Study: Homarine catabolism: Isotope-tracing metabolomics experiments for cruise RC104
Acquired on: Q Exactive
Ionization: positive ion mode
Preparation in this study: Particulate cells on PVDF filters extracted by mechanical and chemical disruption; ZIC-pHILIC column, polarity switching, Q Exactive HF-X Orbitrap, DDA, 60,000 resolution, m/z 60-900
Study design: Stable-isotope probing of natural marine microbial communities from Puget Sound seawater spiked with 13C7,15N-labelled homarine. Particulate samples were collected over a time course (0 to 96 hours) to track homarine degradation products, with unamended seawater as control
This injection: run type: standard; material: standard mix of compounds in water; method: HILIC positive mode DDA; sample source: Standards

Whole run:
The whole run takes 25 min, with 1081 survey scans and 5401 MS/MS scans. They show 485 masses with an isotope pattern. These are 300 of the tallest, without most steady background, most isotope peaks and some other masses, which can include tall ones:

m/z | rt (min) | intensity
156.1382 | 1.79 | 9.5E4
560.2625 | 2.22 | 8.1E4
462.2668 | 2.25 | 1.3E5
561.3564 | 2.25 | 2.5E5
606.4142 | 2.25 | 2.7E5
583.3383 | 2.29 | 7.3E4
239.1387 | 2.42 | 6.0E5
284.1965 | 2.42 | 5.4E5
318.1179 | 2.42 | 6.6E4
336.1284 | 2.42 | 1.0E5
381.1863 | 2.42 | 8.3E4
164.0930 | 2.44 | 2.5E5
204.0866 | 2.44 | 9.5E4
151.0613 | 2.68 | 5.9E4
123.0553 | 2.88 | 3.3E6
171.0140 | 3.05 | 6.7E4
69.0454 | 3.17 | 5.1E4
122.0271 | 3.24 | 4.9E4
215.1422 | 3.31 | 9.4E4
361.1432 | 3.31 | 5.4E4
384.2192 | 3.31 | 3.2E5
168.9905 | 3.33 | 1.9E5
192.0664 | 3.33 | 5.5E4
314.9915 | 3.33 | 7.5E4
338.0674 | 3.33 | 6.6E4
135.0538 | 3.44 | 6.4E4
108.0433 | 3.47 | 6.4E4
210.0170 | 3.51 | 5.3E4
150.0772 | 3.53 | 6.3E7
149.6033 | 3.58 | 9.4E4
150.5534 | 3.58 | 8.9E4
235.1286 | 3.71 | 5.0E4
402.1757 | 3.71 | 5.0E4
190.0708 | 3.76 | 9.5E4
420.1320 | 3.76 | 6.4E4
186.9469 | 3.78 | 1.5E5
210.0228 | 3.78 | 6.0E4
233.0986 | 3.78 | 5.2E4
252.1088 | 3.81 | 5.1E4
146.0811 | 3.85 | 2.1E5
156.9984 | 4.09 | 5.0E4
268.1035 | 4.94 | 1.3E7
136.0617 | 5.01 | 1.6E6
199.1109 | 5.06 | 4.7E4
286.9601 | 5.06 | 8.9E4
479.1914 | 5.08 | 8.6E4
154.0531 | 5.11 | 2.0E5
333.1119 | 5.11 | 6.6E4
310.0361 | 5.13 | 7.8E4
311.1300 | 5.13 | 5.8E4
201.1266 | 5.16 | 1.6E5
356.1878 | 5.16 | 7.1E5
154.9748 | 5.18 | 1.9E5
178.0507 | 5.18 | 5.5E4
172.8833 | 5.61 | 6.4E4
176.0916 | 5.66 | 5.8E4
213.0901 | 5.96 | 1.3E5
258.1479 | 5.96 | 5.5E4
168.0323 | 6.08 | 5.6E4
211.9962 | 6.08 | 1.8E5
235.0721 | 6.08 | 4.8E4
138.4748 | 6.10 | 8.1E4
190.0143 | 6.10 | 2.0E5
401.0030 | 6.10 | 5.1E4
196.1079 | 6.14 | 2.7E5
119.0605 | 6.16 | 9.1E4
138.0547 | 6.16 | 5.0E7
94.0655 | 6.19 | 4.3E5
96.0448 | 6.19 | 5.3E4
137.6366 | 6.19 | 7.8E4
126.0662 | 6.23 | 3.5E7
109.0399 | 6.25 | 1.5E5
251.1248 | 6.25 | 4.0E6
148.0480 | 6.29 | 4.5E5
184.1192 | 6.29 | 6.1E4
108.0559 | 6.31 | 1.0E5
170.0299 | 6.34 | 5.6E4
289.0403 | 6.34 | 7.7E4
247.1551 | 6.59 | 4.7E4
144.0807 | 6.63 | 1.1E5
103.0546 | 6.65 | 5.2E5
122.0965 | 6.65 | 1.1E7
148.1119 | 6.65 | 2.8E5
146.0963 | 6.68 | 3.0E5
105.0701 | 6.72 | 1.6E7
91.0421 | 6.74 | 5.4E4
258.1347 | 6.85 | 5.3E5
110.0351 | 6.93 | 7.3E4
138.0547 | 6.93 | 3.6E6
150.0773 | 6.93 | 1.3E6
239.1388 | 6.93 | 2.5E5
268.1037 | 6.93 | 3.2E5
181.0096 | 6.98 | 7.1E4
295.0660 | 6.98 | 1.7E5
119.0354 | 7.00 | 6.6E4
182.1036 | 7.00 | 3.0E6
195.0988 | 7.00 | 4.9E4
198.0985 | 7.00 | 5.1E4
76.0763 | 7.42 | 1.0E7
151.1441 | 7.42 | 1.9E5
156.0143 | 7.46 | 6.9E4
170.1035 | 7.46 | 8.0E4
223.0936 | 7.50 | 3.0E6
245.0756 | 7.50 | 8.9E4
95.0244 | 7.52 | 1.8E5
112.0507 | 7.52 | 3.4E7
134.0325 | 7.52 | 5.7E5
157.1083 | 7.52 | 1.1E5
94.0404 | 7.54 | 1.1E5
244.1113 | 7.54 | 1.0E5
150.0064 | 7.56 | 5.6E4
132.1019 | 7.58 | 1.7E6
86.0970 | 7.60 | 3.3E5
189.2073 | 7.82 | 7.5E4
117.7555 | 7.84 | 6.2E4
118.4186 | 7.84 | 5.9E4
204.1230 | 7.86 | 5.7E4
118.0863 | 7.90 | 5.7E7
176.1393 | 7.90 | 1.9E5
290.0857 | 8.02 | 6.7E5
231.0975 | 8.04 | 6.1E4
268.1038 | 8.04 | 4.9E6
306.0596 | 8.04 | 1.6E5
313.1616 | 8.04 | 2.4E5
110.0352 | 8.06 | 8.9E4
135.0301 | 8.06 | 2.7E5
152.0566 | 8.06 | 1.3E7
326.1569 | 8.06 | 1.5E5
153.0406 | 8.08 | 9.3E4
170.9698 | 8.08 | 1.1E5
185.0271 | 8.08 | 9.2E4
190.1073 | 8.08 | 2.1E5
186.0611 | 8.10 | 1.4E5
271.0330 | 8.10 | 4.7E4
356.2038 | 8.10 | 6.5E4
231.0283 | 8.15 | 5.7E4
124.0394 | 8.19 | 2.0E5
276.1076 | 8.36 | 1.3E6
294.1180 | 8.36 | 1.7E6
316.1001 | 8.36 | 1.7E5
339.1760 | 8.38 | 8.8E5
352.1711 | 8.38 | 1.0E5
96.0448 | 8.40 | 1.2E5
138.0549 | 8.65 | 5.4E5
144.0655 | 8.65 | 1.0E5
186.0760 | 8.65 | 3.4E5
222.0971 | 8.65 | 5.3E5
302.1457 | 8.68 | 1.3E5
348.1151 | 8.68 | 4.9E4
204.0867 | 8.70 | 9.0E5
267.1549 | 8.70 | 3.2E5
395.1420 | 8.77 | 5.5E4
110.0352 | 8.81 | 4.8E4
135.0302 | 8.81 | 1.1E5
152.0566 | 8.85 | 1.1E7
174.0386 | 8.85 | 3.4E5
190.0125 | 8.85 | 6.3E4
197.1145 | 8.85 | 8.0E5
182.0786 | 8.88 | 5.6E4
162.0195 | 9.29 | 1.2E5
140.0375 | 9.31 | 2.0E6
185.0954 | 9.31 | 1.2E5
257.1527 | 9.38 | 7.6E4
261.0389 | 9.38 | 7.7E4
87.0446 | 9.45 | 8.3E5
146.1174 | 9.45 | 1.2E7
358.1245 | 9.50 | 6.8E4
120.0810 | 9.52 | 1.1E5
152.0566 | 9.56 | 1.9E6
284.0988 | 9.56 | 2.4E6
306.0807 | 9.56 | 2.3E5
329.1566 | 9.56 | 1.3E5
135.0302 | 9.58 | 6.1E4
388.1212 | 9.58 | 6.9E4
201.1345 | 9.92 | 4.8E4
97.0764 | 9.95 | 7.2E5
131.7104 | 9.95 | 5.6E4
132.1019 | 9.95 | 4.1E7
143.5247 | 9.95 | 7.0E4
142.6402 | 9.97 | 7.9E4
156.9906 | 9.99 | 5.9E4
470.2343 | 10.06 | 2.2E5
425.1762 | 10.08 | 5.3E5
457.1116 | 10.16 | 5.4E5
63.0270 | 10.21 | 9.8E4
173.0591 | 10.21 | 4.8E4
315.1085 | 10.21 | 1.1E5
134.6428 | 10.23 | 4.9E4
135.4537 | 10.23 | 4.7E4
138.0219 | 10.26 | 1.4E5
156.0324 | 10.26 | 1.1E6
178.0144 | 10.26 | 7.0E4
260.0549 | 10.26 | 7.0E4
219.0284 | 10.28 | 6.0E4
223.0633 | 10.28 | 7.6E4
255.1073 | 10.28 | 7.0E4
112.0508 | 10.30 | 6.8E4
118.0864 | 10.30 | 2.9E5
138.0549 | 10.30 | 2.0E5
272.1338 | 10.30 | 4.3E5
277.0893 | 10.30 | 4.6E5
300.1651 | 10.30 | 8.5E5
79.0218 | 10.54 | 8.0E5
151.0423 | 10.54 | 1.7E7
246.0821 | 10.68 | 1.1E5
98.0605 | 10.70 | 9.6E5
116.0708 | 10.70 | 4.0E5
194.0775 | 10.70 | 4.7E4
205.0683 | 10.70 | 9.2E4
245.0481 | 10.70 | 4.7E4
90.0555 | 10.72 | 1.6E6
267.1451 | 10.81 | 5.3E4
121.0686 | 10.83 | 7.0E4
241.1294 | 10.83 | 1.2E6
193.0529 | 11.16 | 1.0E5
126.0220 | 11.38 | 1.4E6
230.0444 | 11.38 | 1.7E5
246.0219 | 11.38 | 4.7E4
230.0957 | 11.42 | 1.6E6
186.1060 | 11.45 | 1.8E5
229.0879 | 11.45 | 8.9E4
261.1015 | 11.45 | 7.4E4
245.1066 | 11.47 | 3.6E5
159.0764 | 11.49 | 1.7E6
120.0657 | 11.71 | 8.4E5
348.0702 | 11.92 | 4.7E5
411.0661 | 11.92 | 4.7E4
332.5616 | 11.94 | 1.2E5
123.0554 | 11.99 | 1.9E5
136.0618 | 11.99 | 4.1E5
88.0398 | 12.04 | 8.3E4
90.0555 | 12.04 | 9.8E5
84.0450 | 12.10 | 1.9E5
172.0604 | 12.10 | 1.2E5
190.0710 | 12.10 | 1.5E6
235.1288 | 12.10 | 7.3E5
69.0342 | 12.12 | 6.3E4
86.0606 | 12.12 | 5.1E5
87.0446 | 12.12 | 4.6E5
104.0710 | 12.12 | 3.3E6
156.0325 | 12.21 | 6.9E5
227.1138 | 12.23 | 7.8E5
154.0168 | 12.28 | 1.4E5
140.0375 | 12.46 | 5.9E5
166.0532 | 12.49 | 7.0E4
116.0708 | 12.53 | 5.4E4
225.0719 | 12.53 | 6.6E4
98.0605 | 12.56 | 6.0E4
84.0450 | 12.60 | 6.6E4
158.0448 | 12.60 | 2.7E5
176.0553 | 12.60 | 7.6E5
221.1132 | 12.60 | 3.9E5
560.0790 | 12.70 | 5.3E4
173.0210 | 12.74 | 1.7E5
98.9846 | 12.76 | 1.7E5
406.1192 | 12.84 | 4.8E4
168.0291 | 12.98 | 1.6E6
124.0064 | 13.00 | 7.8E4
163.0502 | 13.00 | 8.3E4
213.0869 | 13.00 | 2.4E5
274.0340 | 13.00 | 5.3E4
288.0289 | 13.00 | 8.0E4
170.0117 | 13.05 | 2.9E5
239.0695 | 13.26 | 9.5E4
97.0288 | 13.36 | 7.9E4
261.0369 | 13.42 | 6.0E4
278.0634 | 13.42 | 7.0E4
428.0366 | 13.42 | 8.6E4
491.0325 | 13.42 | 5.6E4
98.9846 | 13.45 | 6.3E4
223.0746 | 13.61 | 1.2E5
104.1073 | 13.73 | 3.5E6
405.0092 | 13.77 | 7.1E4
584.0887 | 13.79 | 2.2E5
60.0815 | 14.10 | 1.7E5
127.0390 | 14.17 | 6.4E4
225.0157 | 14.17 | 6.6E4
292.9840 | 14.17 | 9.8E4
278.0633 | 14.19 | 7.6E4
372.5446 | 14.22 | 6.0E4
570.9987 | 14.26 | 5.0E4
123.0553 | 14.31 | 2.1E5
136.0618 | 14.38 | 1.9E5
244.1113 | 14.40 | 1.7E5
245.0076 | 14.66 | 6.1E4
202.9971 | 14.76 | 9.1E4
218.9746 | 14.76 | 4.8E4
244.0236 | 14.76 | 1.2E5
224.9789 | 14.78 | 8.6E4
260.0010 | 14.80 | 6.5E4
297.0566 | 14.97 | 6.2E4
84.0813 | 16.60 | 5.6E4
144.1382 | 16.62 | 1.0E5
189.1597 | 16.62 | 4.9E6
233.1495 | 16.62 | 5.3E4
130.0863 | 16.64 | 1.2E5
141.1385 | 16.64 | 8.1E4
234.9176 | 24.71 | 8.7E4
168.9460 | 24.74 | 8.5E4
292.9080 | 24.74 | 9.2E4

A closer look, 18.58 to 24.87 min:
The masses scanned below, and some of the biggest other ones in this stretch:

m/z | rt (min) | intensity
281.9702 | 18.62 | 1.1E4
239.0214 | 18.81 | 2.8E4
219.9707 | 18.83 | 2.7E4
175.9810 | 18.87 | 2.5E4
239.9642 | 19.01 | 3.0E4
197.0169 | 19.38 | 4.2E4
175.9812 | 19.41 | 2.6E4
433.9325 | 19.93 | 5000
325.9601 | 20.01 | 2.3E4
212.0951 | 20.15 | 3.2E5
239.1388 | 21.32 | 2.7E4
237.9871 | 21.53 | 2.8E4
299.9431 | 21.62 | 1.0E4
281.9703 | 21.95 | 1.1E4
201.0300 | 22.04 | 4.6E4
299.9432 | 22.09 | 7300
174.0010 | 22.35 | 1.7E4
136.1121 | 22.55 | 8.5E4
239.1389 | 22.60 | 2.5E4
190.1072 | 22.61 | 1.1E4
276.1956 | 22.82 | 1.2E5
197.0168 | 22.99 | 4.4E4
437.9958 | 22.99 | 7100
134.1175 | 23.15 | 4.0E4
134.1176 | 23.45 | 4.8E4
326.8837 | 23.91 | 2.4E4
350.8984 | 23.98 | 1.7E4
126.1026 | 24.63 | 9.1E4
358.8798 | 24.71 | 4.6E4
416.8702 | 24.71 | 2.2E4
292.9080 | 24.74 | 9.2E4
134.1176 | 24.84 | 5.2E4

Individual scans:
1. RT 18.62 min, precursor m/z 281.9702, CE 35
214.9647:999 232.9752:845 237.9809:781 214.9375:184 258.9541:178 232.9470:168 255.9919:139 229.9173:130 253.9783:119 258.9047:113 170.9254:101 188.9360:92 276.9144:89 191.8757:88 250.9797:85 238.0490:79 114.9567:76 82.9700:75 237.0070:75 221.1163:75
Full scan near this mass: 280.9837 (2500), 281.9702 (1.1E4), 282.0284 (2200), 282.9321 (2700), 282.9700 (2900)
Reads as inorganic or metal-containing ion. (p = 0.80)

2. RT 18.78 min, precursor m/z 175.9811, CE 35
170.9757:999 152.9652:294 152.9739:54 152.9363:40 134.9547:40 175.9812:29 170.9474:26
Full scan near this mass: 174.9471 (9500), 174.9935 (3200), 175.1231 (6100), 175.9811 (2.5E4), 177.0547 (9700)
Reads as inorganic or metal-containing ion. (p = 0.80)

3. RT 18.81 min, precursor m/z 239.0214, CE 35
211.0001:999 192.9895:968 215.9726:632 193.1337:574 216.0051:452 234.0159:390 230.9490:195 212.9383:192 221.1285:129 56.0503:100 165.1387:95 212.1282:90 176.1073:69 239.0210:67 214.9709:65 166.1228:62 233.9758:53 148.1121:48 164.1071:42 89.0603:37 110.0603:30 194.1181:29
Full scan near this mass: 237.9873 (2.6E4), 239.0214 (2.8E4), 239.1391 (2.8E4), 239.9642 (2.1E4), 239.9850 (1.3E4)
No annotation. The spectrum may be mixed.

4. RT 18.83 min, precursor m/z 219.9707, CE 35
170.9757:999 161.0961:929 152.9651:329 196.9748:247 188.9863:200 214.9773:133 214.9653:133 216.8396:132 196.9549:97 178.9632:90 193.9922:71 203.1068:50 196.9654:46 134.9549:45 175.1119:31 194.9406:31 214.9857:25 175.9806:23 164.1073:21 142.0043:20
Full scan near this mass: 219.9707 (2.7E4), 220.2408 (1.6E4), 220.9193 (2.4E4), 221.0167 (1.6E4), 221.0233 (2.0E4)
Reads as inorganic or metal-containing ion. (p = 0.80) The spectrum may be mixed.

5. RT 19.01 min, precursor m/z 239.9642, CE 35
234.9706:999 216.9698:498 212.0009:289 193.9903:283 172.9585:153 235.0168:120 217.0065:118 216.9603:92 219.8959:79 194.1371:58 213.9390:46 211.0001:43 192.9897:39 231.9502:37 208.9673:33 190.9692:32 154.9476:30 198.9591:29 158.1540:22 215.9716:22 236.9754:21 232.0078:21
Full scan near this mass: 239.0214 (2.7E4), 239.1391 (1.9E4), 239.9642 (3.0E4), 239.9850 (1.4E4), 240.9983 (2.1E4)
Reads as inorganic or metal-containing ion. (p = 0.80) The spectrum may be mixed.

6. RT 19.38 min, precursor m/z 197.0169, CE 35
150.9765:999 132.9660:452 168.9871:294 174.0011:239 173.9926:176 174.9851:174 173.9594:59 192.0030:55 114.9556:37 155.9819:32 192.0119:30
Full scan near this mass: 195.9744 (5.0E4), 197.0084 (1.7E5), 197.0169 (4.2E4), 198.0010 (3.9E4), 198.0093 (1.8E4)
Reads as inorganic or metal-containing ion. (p = 0.80) The spectrum may be mixed.

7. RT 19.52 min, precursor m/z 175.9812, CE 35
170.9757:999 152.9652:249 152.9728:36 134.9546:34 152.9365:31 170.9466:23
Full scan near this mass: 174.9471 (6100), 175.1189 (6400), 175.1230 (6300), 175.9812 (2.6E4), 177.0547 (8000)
Reads as inorganic or metal-containing ion. (p = 0.80)

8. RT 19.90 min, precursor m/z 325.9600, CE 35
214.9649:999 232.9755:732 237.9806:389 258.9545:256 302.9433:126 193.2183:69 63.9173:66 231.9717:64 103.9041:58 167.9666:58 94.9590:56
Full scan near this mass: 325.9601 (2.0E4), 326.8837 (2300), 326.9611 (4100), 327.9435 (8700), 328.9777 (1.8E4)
Reads as inorganic or metal-containing ion. (p = 0.80)

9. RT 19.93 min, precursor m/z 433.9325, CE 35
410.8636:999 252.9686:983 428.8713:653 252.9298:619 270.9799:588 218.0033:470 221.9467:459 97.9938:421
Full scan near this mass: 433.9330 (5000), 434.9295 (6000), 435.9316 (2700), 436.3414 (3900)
Reads as inorganic or metal-containing ion. (p = 0.65)

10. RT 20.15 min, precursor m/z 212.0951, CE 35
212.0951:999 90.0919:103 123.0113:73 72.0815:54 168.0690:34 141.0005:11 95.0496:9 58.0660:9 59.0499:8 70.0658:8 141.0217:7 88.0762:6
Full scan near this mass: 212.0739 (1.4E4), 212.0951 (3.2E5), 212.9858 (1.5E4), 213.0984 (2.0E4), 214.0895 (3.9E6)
The ion is C7H18NO4S+. (p = 1.00).
Peak assignments:
  58.0660 C3H8N+
  59.0499 C3H7O+
  70.0658 C4H8N+
  72.0815 C4H10N+
  88.0762 C4H10NO+
  90.0919 C4H12NO+
  95.0496 C6H7O+
  123.0113 C3H7O3S+ (C4H11NO lost)
  141.0217 C3H9O4S+ (C4H9N lost)
  168.0690 C5H14NO3S+ (C2H4O lost)
  212.0951 C7H18NO4S+ (precursor)

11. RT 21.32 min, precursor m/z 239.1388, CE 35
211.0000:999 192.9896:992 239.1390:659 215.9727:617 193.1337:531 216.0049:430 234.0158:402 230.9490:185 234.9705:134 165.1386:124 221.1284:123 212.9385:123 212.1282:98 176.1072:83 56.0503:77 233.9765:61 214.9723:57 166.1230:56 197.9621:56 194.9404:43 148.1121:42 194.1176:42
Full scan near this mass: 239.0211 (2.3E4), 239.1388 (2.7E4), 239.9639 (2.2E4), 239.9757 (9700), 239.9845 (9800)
The ion is C12H19N2O3+. A better scan would help confirm this. Much of the strong signal is not assigned to this ion. The spectrum may be mixed.

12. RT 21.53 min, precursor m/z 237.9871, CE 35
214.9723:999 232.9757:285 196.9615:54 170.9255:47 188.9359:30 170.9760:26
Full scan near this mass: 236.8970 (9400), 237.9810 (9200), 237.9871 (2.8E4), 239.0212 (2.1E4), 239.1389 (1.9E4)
Reads as inorganic or metal-containing ion. (p = 0.80)

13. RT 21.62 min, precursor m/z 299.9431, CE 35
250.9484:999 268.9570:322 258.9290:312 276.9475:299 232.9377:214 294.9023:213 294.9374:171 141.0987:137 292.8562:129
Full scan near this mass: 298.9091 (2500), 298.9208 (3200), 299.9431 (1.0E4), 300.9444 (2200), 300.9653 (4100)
Reads as inorganic or metal-containing ion. (p = 0.80)

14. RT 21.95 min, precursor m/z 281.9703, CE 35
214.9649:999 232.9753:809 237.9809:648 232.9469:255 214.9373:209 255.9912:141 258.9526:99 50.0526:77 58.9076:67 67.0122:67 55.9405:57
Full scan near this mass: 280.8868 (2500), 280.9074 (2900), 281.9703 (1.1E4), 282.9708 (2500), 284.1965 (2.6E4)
Reads as inorganic or metal-containing ion. (p = 0.80)

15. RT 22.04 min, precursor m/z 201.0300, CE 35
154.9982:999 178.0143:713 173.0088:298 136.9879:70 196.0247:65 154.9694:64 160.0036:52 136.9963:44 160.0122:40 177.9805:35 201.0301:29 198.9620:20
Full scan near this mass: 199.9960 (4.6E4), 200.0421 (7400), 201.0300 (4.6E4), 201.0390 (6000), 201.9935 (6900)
Probably not a sample metabolite as such: magnesium adduct ion, MgC6H11NO3S+. (p = 0.65)

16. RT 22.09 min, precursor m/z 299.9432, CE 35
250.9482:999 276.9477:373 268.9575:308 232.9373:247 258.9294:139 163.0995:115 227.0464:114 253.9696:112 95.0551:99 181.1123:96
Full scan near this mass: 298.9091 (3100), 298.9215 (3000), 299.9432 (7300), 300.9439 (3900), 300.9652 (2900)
Reads as inorganic or metal-containing ion. (p = 0.80)

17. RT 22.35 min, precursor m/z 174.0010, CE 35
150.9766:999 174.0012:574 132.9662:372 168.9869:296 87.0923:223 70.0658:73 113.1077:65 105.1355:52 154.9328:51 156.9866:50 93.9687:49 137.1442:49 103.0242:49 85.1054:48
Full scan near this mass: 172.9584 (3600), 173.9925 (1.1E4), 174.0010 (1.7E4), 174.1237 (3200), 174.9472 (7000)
Reads as inorganic or metal-containing ion. (p = 0.80)

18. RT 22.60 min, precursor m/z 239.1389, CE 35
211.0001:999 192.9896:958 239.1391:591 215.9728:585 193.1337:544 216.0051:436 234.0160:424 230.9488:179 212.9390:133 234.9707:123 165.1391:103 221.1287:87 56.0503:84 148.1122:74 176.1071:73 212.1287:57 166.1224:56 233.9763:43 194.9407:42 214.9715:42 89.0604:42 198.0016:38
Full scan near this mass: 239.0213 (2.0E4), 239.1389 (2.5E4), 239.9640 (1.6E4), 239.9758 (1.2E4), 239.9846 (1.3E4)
The ion is C12H19N2O3+. A better scan would help confirm this. Much of the strong signal is not assigned to this ion. The spectrum may be mixed.

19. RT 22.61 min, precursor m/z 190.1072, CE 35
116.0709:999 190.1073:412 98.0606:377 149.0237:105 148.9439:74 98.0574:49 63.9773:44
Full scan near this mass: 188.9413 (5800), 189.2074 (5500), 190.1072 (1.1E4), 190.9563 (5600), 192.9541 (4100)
The ion is C8H16NO4+. (p = 1.00). Likely class: Carboxylic acids and derivatives.
Peak assignments:
  98.0606 C5H8NO+ (C3H8O3 lost)
  116.0709 C5H10NO2+ (C3H6O2 lost)
  190.1073 C8H16NO4+ (precursor)

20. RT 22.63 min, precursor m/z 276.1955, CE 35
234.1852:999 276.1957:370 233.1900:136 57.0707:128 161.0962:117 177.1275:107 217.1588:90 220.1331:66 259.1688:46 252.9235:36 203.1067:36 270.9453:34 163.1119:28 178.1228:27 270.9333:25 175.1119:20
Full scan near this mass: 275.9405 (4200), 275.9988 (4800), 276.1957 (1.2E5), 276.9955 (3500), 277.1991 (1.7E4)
The ion is C17H26NO2+. (p = 0.93).
Peak assignments:
  57.0707 C4H9+
  161.0962 C11H13O+
  177.1275 C12H17O+ (C5H9NO lost)
  217.1588 C15H21O+ (C2H5NO lost)
  220.1331 C13H18NO2+ (C4H8 lost)
  233.1900 C16H25O+ (HNCO lost)
  234.1852 C15H24NO+ (C2H2O lost)
  276.1957 C17H26NO2+ (precursor)

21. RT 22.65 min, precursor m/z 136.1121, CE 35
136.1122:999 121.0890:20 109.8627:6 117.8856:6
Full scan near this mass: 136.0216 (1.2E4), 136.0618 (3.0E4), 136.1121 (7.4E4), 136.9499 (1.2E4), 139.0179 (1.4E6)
The ion is C9H14N+. (p = 1.00).
Peak assignments:
  121.0890 C8H11N+•
  136.1122 C9H14N+ (precursor)

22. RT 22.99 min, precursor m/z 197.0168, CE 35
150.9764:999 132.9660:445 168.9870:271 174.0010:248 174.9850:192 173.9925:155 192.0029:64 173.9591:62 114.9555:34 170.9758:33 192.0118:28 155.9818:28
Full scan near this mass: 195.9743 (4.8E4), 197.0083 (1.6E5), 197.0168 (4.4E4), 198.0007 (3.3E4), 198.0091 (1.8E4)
Reads as inorganic or metal-containing ion. (p = 0.80) The spectrum may be mixed.

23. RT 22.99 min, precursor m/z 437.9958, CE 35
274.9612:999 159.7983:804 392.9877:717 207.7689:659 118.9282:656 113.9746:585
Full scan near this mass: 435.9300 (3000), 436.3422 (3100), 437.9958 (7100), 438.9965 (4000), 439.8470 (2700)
Reads as inorganic or metal-containing ion. (p = 0.65)

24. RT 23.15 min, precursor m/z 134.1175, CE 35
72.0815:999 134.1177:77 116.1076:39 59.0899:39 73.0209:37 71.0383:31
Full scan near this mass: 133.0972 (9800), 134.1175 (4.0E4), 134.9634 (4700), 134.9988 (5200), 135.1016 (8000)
Likely formula C6H15NO2 ([M+H]+, ion C6H16NO2+). (p = 0.88).
Peak assignments:
  72.0815 C4H10N+ (C2H6O2 lost)
  134.1177 C6H16NO2+ (precursor)

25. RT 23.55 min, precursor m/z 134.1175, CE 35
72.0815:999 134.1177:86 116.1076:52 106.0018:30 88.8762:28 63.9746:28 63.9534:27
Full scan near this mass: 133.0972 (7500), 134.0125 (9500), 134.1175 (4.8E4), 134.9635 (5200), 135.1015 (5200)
The ion is C6H16NO2+. (p = 0.99).
Peak assignments:
  72.0815 C4H10N+ (C2H6O2 lost)
  116.1076 C6H14NO+ (H2O lost)
  134.1177 C6H16NO2+ (precursor)

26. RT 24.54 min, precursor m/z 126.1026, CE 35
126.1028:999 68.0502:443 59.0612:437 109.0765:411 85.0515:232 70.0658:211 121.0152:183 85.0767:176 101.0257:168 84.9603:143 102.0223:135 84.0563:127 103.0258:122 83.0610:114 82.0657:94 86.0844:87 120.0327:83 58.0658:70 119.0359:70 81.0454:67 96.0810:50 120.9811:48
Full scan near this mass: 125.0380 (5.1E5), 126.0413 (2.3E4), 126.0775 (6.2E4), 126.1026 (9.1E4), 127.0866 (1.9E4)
The ion is C6H12N3+. (p = 1.00).
Peak assignments:
  58.0658 C3H8N+ (C3H4N2 lost)
  59.0612 C2H7N2+ (C4H5N lost)
  68.0502 C4H6N+ (C2H6N2 lost)
  70.0658 C4H8N+ (C2H4N2 lost)
  81.0454 C4H5N2+ (C2H7N lost)
  82.0657 C5H8N+ (CH4N2 lost)
  83.0610 C4H7N2+ (C2H5N lost)
  84.0563 C3H6N3+ (C3H6 lost)
  85.0767 C4H9N2+ (C2H3N lost)
  109.0765 C6H9N2+ (NH3 lost)
  126.1028 C6H12N3+ (precursor)

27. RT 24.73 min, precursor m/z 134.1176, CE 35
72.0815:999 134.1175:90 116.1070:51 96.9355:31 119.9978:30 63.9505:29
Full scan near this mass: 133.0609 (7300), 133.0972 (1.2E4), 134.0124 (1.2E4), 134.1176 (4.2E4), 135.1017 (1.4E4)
The ion is C6H16NO2+. (p = 0.99).
Peak assignments:
  72.0815 C4H10N+ (C2H6O2 lost)
  116.1070 C6H14NO+ (H2O lost)
  134.1175 C6H16NO2+ (precursor)

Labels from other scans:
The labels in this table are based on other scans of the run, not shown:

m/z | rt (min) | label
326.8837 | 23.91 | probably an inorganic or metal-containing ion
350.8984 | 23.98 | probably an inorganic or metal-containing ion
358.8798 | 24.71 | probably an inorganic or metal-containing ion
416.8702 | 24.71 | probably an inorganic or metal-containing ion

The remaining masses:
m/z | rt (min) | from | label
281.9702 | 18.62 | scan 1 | probably an inorganic or metal-containing ion
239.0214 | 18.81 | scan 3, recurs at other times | unknown (perhaps background, or a peak's tail)
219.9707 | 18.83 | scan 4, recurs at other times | probably an inorganic or metal-containing ion (perhaps background, or a peak's tail)
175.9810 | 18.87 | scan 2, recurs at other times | probably an inorganic or metal-containing ion (perhaps background, or a peak's tail)
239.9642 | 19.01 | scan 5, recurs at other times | probably an inorganic or metal-containing ion (perhaps background, or a peak's tail)
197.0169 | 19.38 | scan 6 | probably an inorganic or metal-containing ion
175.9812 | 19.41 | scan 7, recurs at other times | probably an inorganic or metal-containing ion (perhaps background, or a peak's tail)
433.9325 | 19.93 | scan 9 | probably an inorganic or metal-containing ion
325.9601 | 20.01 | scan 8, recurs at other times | probably an inorganic or metal-containing ion (perhaps background, or a peak's tail)
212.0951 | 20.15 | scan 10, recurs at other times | C7H18NO4S+ (perhaps background, or a peak's tail)
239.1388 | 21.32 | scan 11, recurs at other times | probably C12H19N2O3+ (the spectrum may be mixed) (perhaps background, or a peak's tail)
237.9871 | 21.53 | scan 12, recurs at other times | probably an inorganic or metal-containing ion (perhaps background, or a peak's tail)
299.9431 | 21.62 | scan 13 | probably an inorganic or metal-containing ion
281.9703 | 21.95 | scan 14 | probably an inorganic or metal-containing ion
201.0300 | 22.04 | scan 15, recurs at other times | probably a magnesium adduct ion (perhaps background, or a peak's tail)
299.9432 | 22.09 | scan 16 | probably an inorganic or metal-containing ion
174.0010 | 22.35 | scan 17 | probably an inorganic or metal-containing ion
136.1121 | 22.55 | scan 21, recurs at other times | C9H14N+ (perhaps background, or a peak's tail)
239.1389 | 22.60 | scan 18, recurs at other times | probably C12H19N2O3+ (the spectrum may be mixed) (perhaps background, or a peak's tail)
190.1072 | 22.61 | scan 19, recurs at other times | C8H16NO4+ (perhaps background, or a peak's tail)
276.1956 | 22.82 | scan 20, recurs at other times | C17H26NO2+ (perhaps background, or a peak's tail)
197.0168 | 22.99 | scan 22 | probably an inorganic or metal-containing ion
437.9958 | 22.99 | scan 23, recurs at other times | probably an inorganic or metal-containing ion (perhaps background, or a peak's tail)
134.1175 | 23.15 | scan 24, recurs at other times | probably C6H15NO2 [M+H]+ (perhaps background, or a peak's tail)
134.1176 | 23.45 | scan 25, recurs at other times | C6H16NO2+ (perhaps background, or a peak's tail)
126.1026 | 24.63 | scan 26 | C6H12N3+
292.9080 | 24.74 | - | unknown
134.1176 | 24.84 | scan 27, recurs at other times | C6H16NO2+ (perhaps background, or a peak's tail)